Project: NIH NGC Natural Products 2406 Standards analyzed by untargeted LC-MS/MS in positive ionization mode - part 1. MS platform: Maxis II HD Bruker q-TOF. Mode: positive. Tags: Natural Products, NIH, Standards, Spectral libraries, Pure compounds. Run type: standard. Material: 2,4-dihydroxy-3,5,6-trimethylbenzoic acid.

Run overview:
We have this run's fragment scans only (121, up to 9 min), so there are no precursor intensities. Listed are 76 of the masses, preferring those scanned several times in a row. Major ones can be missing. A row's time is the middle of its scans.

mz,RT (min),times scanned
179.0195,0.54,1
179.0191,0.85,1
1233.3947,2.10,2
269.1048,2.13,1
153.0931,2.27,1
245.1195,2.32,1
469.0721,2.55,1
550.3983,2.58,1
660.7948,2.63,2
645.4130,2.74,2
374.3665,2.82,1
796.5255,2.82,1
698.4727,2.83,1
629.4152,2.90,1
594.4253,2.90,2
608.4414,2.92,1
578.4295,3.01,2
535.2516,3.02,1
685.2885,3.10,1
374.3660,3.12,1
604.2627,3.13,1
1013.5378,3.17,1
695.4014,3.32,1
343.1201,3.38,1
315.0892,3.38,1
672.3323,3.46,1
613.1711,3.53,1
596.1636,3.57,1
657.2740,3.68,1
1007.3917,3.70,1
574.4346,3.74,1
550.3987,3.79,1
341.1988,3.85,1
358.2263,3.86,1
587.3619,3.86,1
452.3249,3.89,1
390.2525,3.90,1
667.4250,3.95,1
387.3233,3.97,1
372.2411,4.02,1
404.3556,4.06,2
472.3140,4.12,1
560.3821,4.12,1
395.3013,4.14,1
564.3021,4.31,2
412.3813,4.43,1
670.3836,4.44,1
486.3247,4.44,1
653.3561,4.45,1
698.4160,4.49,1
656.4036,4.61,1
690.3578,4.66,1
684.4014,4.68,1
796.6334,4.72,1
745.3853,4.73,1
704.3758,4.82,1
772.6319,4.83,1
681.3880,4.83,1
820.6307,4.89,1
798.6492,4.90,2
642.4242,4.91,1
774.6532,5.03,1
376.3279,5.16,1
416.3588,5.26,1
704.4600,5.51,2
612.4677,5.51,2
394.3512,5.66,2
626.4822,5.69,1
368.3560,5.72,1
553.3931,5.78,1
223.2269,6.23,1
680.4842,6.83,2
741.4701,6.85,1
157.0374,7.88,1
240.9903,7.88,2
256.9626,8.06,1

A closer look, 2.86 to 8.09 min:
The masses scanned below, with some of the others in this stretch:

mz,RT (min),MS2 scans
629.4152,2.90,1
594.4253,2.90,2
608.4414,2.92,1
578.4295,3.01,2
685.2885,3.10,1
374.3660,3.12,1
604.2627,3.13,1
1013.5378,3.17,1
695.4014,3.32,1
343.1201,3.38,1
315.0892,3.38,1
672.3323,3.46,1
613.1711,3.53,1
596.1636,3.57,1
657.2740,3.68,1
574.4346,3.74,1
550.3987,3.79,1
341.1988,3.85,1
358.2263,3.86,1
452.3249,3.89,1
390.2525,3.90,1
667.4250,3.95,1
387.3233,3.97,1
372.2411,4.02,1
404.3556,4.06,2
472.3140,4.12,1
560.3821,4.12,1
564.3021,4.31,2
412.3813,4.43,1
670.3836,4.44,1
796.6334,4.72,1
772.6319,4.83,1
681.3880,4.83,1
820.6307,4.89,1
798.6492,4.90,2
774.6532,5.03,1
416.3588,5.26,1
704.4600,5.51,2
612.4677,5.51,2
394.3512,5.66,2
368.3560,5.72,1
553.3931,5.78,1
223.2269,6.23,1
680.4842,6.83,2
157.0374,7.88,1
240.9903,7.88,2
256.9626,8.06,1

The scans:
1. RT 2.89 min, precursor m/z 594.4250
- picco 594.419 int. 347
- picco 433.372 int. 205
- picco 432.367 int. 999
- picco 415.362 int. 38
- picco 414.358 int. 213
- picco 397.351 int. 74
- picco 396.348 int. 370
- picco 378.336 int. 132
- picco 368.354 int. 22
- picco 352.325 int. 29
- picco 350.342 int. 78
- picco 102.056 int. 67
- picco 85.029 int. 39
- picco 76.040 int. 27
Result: Tentatively CC(O)C(CCCCCCCCCCCCCCCCC(O)C(C)NCC(=O)O)OC1OC(CO)C(O)C(O)C1O or a related isomer (C30H59NO10, [M+H]+).
Peak formulas, by exact mass: 102.056 C4H8NO2+ | 350.342 C23H44NO+ | 396.348 C24H46NO3+ | 414.358 C24H48NO4+ | 432.367 C24H50NO5+ | 594.419 C30H60NO10+ precursor
Chance of each structure for C30H59NO10 [M+H]+: CC(O)C(CCCCCCCCCCCCCCCCC(O)C(C)NCC(=O)O)OC1OC(CO)C(O)C(O)C1O, p=15% | something else, p=85%

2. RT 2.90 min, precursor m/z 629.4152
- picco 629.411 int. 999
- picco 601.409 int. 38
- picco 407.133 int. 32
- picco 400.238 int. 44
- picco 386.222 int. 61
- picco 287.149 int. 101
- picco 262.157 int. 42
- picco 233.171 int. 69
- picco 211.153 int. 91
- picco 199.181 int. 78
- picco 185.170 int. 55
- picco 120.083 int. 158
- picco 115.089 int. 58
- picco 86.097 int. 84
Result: Tentative composition C32H53N8O5+.
Peak formulas, by exact mass: 86.097 C5H12N+ | 199.181 C11H23N2O+ | 233.171 C8H21N6O2+ | 386.222 C20H28N5O3+ | 400.238 C21H30N5O3+ | 629.411 C32H53N8O5+ precursor
Chance of each structure for C32H52N8O5 [M+H]+: Plactin C, CCC(C)C1NC(=O)C(CC(C)C)NC(=O)C(C(C)C)NC(=O)C(CCCNC(=N)N)NC(=O)C(Cc2ccccc2)NC1=O, p=39% | something else, p=61%

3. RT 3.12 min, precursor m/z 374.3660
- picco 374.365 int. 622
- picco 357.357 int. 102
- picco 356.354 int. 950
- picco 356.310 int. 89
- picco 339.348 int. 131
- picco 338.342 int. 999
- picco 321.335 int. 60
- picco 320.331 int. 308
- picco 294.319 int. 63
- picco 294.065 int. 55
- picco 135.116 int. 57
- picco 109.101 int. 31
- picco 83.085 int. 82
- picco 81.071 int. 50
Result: Tentative composition C22H48NO3+.
Peak formulas, by exact mass: 81.071 C6H9+ | 83.085 C6H11+ | 135.116 C10H15+ | 294.319 C20H40N+ | 320.331 C22H42N+ (loss of 3 H2O) | 338.342 C22H44NO+ (loss of 2 H2O) | 356.354 C22H46NO2+ (loss of H2O) | 374.365 C22H48NO3+ precursor

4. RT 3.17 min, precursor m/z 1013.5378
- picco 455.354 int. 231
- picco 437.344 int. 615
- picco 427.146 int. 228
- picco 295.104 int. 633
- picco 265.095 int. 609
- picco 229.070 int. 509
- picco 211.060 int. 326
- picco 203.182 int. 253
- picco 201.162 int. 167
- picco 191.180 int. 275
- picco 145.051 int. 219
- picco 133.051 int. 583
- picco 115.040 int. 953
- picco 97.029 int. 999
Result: Tentatively C=C1CCC2(C(=O)O)CCC3(C)C(=CCC4C5(C)CCC(OC6OC(COC7OCC(O)C(OC8OCC(O)C(O)C8O)C7O)C(OC7OCC(O)C(O)C7O)C(O)C6O)C(C)(C)C5CCC43C)C2C1C or a related isomer (C51H80O20, [M+H]+). Likely class: Prenol lipids.
Peak formulas, by exact mass: 97.029 C5H5O2+ | 115.040 C5H7O3+ | 133.051 C5H9O4+ | 145.051 C6H9O4+ | 191.180 C14H23+ | 201.162 C15H21+ | 211.060 C10H11O5+ | 229.070 C10H13O6+ | 265.095 C10H17O8+ | 295.104 C11H19O9+ | 455.354 C30H47O3+
Chance of each structure for C51H80O20 [M+H]+: C=C1CCC2(C(=O)O)CCC3(C)C(=CCC4C5(C)CCC(OC6OC(COC7OCC(O)C(OC8OCC(O)C(O)C8O)C7O)C(OC7OCC(O)C(O)C7O)C(O)C6O)C(C)(C)C5CCC43C)C2C1C, p=31% | something else, p=69%

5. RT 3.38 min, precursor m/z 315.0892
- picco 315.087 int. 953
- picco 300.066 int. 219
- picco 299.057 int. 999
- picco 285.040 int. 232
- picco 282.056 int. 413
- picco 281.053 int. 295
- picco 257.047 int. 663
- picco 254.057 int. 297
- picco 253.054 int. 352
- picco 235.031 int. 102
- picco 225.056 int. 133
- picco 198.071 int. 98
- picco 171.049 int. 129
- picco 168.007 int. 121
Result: [M+H]+ of C17H14O6; probably 5,7-Dihydroxy-3,6-dimethoxyflavone, COc1c(O)cc2oc(-c3ccccc3)c(OC)c(=O)c2c1O or a near isomer. Likely class: Flavonoids.
Peak formulas, by exact mass: 225.056 C14H9O3+ (loss of C3H6O3) | 257.047 C14H9O5+ (loss of C3H6O) | 285.040 C15H9O6+ (loss of C2H6) | 299.057 C16H11O6+ (loss of CH4) | 315.087 C17H15O6+ precursor
Chance of each structure for C17H14O6 [M+H]+: 5,7-Dihydroxy-3,6-dimethoxyflavone, COc1c(O)cc2oc(-c3ccccc3)c(OC)c(=O)c2c1O, p=6% | 5,6-Dihydroxy-3,7-dimethoxyflavone, COc1cc2oc(-c3ccccc3)c(OC)c(=O)c2c(O)c1O, p=5% | Flavone + 2O + 2MeO, COc1c(-c2ccccc2)oc2c(OC)c(O)cc(O)c2c1=O, p=4% | something else, p=85%

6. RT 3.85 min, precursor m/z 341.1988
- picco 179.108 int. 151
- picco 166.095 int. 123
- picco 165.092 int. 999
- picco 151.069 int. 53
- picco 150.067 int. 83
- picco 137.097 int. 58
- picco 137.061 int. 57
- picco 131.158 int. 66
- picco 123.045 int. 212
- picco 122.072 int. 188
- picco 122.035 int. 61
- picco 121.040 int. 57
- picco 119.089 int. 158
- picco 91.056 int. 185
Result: Tentatively CCC(C)CC(=O)OC1C(=O)C(CO)=CC(OC(C)=O)C1C(C)C or a related isomer (C18H28O6, [M+H]+).
Peak formulas, by exact mass: 91.056 C7H7+ | 123.045 C7H7O2+ | 137.061 C8H9O2+ | 137.097 C9H13O+ | 165.092 C10H13O2+ | 179.108 C11H15O2+
Chance of each structure for C18H28O6 [M+H]+: CCC(C)CC(=O)OC1C(=O)C(CO)=CC(OC(C)=O)C1C(C)C, p=21% | something else, p=79%

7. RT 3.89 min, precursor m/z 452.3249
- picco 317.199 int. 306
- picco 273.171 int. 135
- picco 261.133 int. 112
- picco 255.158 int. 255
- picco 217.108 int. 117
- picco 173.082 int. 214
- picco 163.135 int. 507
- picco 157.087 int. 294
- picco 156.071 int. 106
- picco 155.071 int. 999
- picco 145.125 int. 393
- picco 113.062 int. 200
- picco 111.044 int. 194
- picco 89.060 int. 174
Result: Tentatively Bis[2-(2-butoxyethoxy)ethyl] hexandioate, CCCCOCCOCCOC(=O)CCCCC(=O)OCCOCCOCCCC (C22H42O8, [M+NH4]+).
Peak formulas, by exact mass: 89.060 C4H9O2+ | 111.044 C6H7O2+ | 113.062 C6H9O2+ | 155.071 C8H11O3+ | 157.087 C8H13O3+ | 163.135 C8H19O3+ | 173.082 C8H13O4+ | 217.108 C10H17O5+
Chance of each structure for C22H42O8 [M+NH4]+: Bis[2-(2-butoxyethoxy)ethyl] hexandioate, CCCCOCCOCCOC(=O)CCCCC(=O)OCCOCCOCCCC, p=69% | bis[2-[2-(2-methylpropoxy)ethoxy]ethyl] hexanedioate, CC(C)COCCOCCOC(=O)CCCCC(=O)OCCOCCOCC(C)C, p=7% | bis[2-(2-butoxyethoxy)ethyl] 3-methylpentanedioate, CCCCOCCOCCOC(=O)CC(C)CC(=O)OCCOCCOCCCC, p=3% | something else, p=21%

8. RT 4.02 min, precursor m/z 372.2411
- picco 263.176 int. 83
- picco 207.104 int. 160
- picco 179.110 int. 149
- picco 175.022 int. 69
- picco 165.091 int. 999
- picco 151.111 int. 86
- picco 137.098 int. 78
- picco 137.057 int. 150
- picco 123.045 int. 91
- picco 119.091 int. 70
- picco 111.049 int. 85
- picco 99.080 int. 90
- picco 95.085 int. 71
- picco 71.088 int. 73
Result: Tentative composition C19H34NO6+. A better scan would help confirm this.
Peak formulas, by exact mass: 95.085 C7H11+ | 99.080 C6H11O+ | 123.045 C7H7O2+ | 151.111 C10H15O+ | 165.091 C10H13O2+ | 175.022 C6H7O6+

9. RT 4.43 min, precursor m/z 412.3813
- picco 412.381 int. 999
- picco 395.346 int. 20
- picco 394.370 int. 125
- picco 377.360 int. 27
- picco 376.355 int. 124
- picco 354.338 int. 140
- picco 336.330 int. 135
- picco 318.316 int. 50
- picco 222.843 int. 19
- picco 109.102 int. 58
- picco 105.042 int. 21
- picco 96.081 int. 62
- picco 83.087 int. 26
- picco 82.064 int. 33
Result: Tentative composition C25H50NO3+.
Peak formulas, by exact mass: 82.064 C5H8N+ | 83.087 C6H11+ | 96.081 C6H10N+ | 109.102 C8H13+ | 318.316 C22H40N+ | 336.330 C22H42NO+ (loss of C3H8O2) | 354.338 C22H44NO2+ (loss of C3H6O) | 376.355 C25H46NO+ (loss of 2 H2O) | 394.370 C25H48NO2+ (loss of H2O) | 412.381 C25H50NO3+ precursor

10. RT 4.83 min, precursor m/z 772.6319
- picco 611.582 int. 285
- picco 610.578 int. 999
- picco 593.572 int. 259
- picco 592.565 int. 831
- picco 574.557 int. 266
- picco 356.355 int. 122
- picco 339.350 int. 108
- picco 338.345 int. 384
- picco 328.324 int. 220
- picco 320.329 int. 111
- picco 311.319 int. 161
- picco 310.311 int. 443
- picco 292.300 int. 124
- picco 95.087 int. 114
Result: Probably HexCer 38:1;O3, C44H85NO9, as [M+H]+.
Peak formulas, by exact mass: 95.087 C7H11+ | 292.300 C20H38N+ | 310.311 C20H40NO+ | 320.329 C22H42N+ | 328.324 C20H42NO2+ | 338.345 C22H44NO+ | 356.355 C22H46NO2+ | 574.557 C38H72NO2+ | 592.565 C38H74NO3+ | 610.578 C38H76NO4+

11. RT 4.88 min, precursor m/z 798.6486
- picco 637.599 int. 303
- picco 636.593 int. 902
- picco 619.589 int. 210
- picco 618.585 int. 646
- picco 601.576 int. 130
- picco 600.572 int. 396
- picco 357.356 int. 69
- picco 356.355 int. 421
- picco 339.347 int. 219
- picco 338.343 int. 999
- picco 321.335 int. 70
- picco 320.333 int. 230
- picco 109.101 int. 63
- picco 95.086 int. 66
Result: Ion C46H88NO9+, likely [M+H-H2O]+ of C46H89NO10; structure open.
Peak formulas, by exact mass: 95.086 C7H11+ | 109.101 C8H13+ | 320.333 C22H42N+ | 338.343 C22H44NO+ | 356.355 C22H46NO2+ | 600.572 C40H74NO2+ | 618.585 C40H76NO3+ | 636.593 C40H78NO4+

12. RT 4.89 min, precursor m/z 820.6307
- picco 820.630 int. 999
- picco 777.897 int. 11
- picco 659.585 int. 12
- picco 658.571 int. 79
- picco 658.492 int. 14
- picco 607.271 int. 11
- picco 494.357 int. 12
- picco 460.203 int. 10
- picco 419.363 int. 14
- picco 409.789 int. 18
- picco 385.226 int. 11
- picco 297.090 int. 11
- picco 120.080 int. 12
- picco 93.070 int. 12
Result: Tentative composition C46H87NNaO9+. Another ion of the same compound would help confirm this.
Peak formulas, by exact mass: 93.070 C7H9+ | 658.571 C40H77NNaO4+ | 659.585 C39H79O7+ | 820.630 C46H87NNaO9+ precursor

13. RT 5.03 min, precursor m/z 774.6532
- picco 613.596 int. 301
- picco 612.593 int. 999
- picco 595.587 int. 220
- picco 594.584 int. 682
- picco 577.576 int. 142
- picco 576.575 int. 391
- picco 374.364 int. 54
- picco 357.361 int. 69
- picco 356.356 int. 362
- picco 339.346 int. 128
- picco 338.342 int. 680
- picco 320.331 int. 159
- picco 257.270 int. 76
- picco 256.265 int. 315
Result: Probably HexCer 38:0;O3, C44H87NO9, as [M+H]+.
Peak formulas, by exact mass: 256.265 C16H34NO+ | 320.331 C22H42N+ | 338.342 C22H44NO+ | 356.356 C22H46NO2+ | 374.364 C22H48NO3+ | 576.575 C38H74NO2+ | 594.584 C38H76NO3+ | 612.593 C38H78NO4+

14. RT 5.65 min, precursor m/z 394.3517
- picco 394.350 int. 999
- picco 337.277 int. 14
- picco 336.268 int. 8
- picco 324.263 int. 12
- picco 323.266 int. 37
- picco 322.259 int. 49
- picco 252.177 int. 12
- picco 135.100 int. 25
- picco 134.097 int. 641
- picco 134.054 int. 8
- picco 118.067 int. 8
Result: Likely DODPA, CC(C)(C)CC(C)(C)c1ccc(Nc2ccc(C(C)(C)CC(C)(C)C)cc2)cc1 (C28H43N, [M+H]+). Likely class: Benzene and substituted derivatives.
Peak formulas, by exact mass: 134.097 C9H12N+ | 394.350 C28H44N+ precursor
Chance of each structure for C28H43N [M+H]+: DODPA, CC(C)(C)CC(C)(C)c1ccc(Nc2ccc(C(C)(C)CC(C)(C)C)cc2)cc1, p=70% | CCCCCC(C)(C)c1ccc(Nc2ccc(C(C)(C)CCCCC)cc2)cc1, p=12% | CCC(C)(C)C(C)(C)c1ccc(Nc2ccc(C(C)(C)C(C)(C)CC)cc2)cc1, p=4% | something else, p=14%

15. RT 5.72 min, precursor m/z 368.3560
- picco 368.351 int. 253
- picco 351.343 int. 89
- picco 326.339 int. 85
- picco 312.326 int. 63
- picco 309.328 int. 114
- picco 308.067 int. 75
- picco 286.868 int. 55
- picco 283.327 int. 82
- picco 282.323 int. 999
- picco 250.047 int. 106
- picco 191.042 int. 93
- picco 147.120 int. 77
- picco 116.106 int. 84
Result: Composition C23H46NO2+; not identified further. A better scan would help confirm this. Much of the strong signal is not assigned to this ion.

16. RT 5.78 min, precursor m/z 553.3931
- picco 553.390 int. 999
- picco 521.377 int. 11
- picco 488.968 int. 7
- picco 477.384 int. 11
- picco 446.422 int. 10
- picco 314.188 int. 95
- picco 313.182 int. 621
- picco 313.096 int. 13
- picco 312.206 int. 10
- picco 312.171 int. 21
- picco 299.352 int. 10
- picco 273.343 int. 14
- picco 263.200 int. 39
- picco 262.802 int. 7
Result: Ion C30H58NaO5S+, likely [M+Na]+ of C30H58O5S; structure open.
Chance of each structure for C30H58O5S [M+Na]+: Didodecyl 3,3'-sulphinylbispropionate, CCCCCCCCCCCCOC(=O)CC[S+]([O-])CCC(=O)OCCCCCCCCCCCC, p=37% | something else, p=63%

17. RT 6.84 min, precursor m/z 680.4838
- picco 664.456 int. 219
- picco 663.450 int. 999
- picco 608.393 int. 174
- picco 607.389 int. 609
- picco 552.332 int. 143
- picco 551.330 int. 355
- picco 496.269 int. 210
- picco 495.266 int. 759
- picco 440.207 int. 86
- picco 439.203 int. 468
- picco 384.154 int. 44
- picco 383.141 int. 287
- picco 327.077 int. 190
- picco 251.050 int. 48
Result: Likely Tris(2,4-di-tert-butylphenyl)phosphate, CC(C)(C)c1ccc(OP(=O)(Oc2ccc(C(C)(C)C)cc2C(C)(C)C)Oc2ccc(C(C)(C)C)cc2C(C)(C)C)c(C(C)(C)C)c1 (C42H63O4P, [M+NH4]+). Likely class: Organic phosphoric acids and derivatives.
Peak formulas, by exact mass: 383.141 C22H24O4P+ | 439.203 C26H32O4P+ | 495.266 C30H40O4P+ | 551.330 C34H48O4P+ | 607.389 C38H56O4P+ (loss of C4H11N) | 663.450 C42H64O4P+ (loss of NH3)
Chance of each structure for C42H63O4P [M+NH4]+: Tris(2,4-di-tert-butylphenyl)phosphate, CC(C)(C)c1ccc(OP(=O)(Oc2ccc(C(C)(C)C)cc2C(C)(C)C)Oc2ccc(C(C)(C)C)cc2C(C)(C)C)c(C(C)(C)C)c1, p=84% | something else, p=16%

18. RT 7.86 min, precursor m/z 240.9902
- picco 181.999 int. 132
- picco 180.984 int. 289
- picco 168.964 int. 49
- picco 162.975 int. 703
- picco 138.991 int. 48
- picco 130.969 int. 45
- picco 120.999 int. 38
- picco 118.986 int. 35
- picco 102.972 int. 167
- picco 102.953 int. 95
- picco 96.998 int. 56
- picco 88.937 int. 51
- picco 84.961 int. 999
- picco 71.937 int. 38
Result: Reads as inorganic or metal-containing ion.

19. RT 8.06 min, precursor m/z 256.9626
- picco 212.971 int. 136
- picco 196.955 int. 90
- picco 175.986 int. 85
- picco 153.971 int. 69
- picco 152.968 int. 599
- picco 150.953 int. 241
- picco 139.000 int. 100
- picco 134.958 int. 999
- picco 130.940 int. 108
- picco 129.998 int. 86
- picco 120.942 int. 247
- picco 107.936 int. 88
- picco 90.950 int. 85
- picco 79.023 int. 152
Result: Reads as inorganic or metal-containing ion.

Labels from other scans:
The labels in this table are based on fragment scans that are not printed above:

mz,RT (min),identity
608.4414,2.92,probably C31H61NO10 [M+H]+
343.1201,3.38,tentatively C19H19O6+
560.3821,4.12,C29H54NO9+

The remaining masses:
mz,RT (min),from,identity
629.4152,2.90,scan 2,tentatively C32H53N8O5+
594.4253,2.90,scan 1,"tentatively CC(O)C(CCCCCCCCCCCCCCCCC(O)C(C)NCC(=O)O)OC1OC(CO)C(O)C(O)C1O or an isomer, C30H59NO10 [M+H]+"
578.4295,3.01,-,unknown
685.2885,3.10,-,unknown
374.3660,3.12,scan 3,tentatively C22H48NO3+
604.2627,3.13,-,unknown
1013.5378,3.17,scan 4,"tentatively C=C1CCC2(C(=O)O)CCC3(C)C(=CCC4C5(C)CCC(OC6OC(COC7OCC(O)C(OC8OCC(O)C(O)C8O)C7O)C(OC7OCC(O)C(O)C7O)C(O)C6O)C(C)(C)C5CCC43C)C2C1C or an isomer, C51H80O20 [M+H]+"
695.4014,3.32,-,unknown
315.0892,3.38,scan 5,"likely 5,7-Dihydroxy-3,6-dimethoxyflavone or an isomer, C17H14O6 [M+H]+"
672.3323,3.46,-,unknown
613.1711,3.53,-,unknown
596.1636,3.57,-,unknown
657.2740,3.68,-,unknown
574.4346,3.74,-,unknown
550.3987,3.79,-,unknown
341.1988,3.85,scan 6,"tentatively CCC(C)CC(=O)OC1C(=O)C(CO)=CC(OC(C)=O)C1C(C)C or an isomer, C18H28O6 [M+H]+"
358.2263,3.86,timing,probably [M+NH4]+ of the molecule that gives 341.1988 (tentatively CCC(C)CC(=O)OC1C(=O)C(CO)=CC(OC(C)=O)C1C(C)C or an isomer)
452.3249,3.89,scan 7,"tentatively Bis[2-(2-butoxyethoxy)ethyl] hexandioate, C22H42O8 [M+NH4]+, usually a lab contaminant"
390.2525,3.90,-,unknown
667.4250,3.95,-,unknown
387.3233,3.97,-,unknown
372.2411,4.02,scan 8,tentatively C19H34NO6+
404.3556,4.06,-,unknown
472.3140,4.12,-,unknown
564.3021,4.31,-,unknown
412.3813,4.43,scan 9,tentatively C25H50NO3+
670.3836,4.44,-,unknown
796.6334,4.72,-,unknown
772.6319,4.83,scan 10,"likely HexCer 38:1;O3, C44H85NO9 [M+H]+"
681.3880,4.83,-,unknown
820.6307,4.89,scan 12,tentatively C46H87NNaO9+
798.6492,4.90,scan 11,probably C46H89NO10 [M+H-H2O]+
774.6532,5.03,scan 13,"likely HexCer 38:0;O3, C44H87NO9 [M+H]+"
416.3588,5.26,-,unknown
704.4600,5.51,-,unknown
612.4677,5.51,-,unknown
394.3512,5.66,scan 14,"likely DODPA, C28H43N [M+H]+, usually a lab contaminant"
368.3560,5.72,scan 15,probably C23H46NO2+ (the spectrum may be mixed)
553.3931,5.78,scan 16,probably C30H58O5S [M+Na]+
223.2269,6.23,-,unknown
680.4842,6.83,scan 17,"likely Tris(2,4-di-tert-butylphenyl)phosphate, C42H63O4P [M+NH4]+, usually a lab contaminant"
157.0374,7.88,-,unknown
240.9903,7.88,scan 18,probably an inorganic or metal-containing ion
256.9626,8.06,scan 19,probably an inorganic or metal-containing ion

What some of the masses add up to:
- At 3.85 min, 2 masses probably come from one molecule, tentatively CCC(C)CC(=O)OC1C(=O)C(CO)=CC(OC(C)=O)C1C(C)C or an isomer (C18H28O6): 341.1988 [M+H]+ and 358.2263 [M+NH4]+.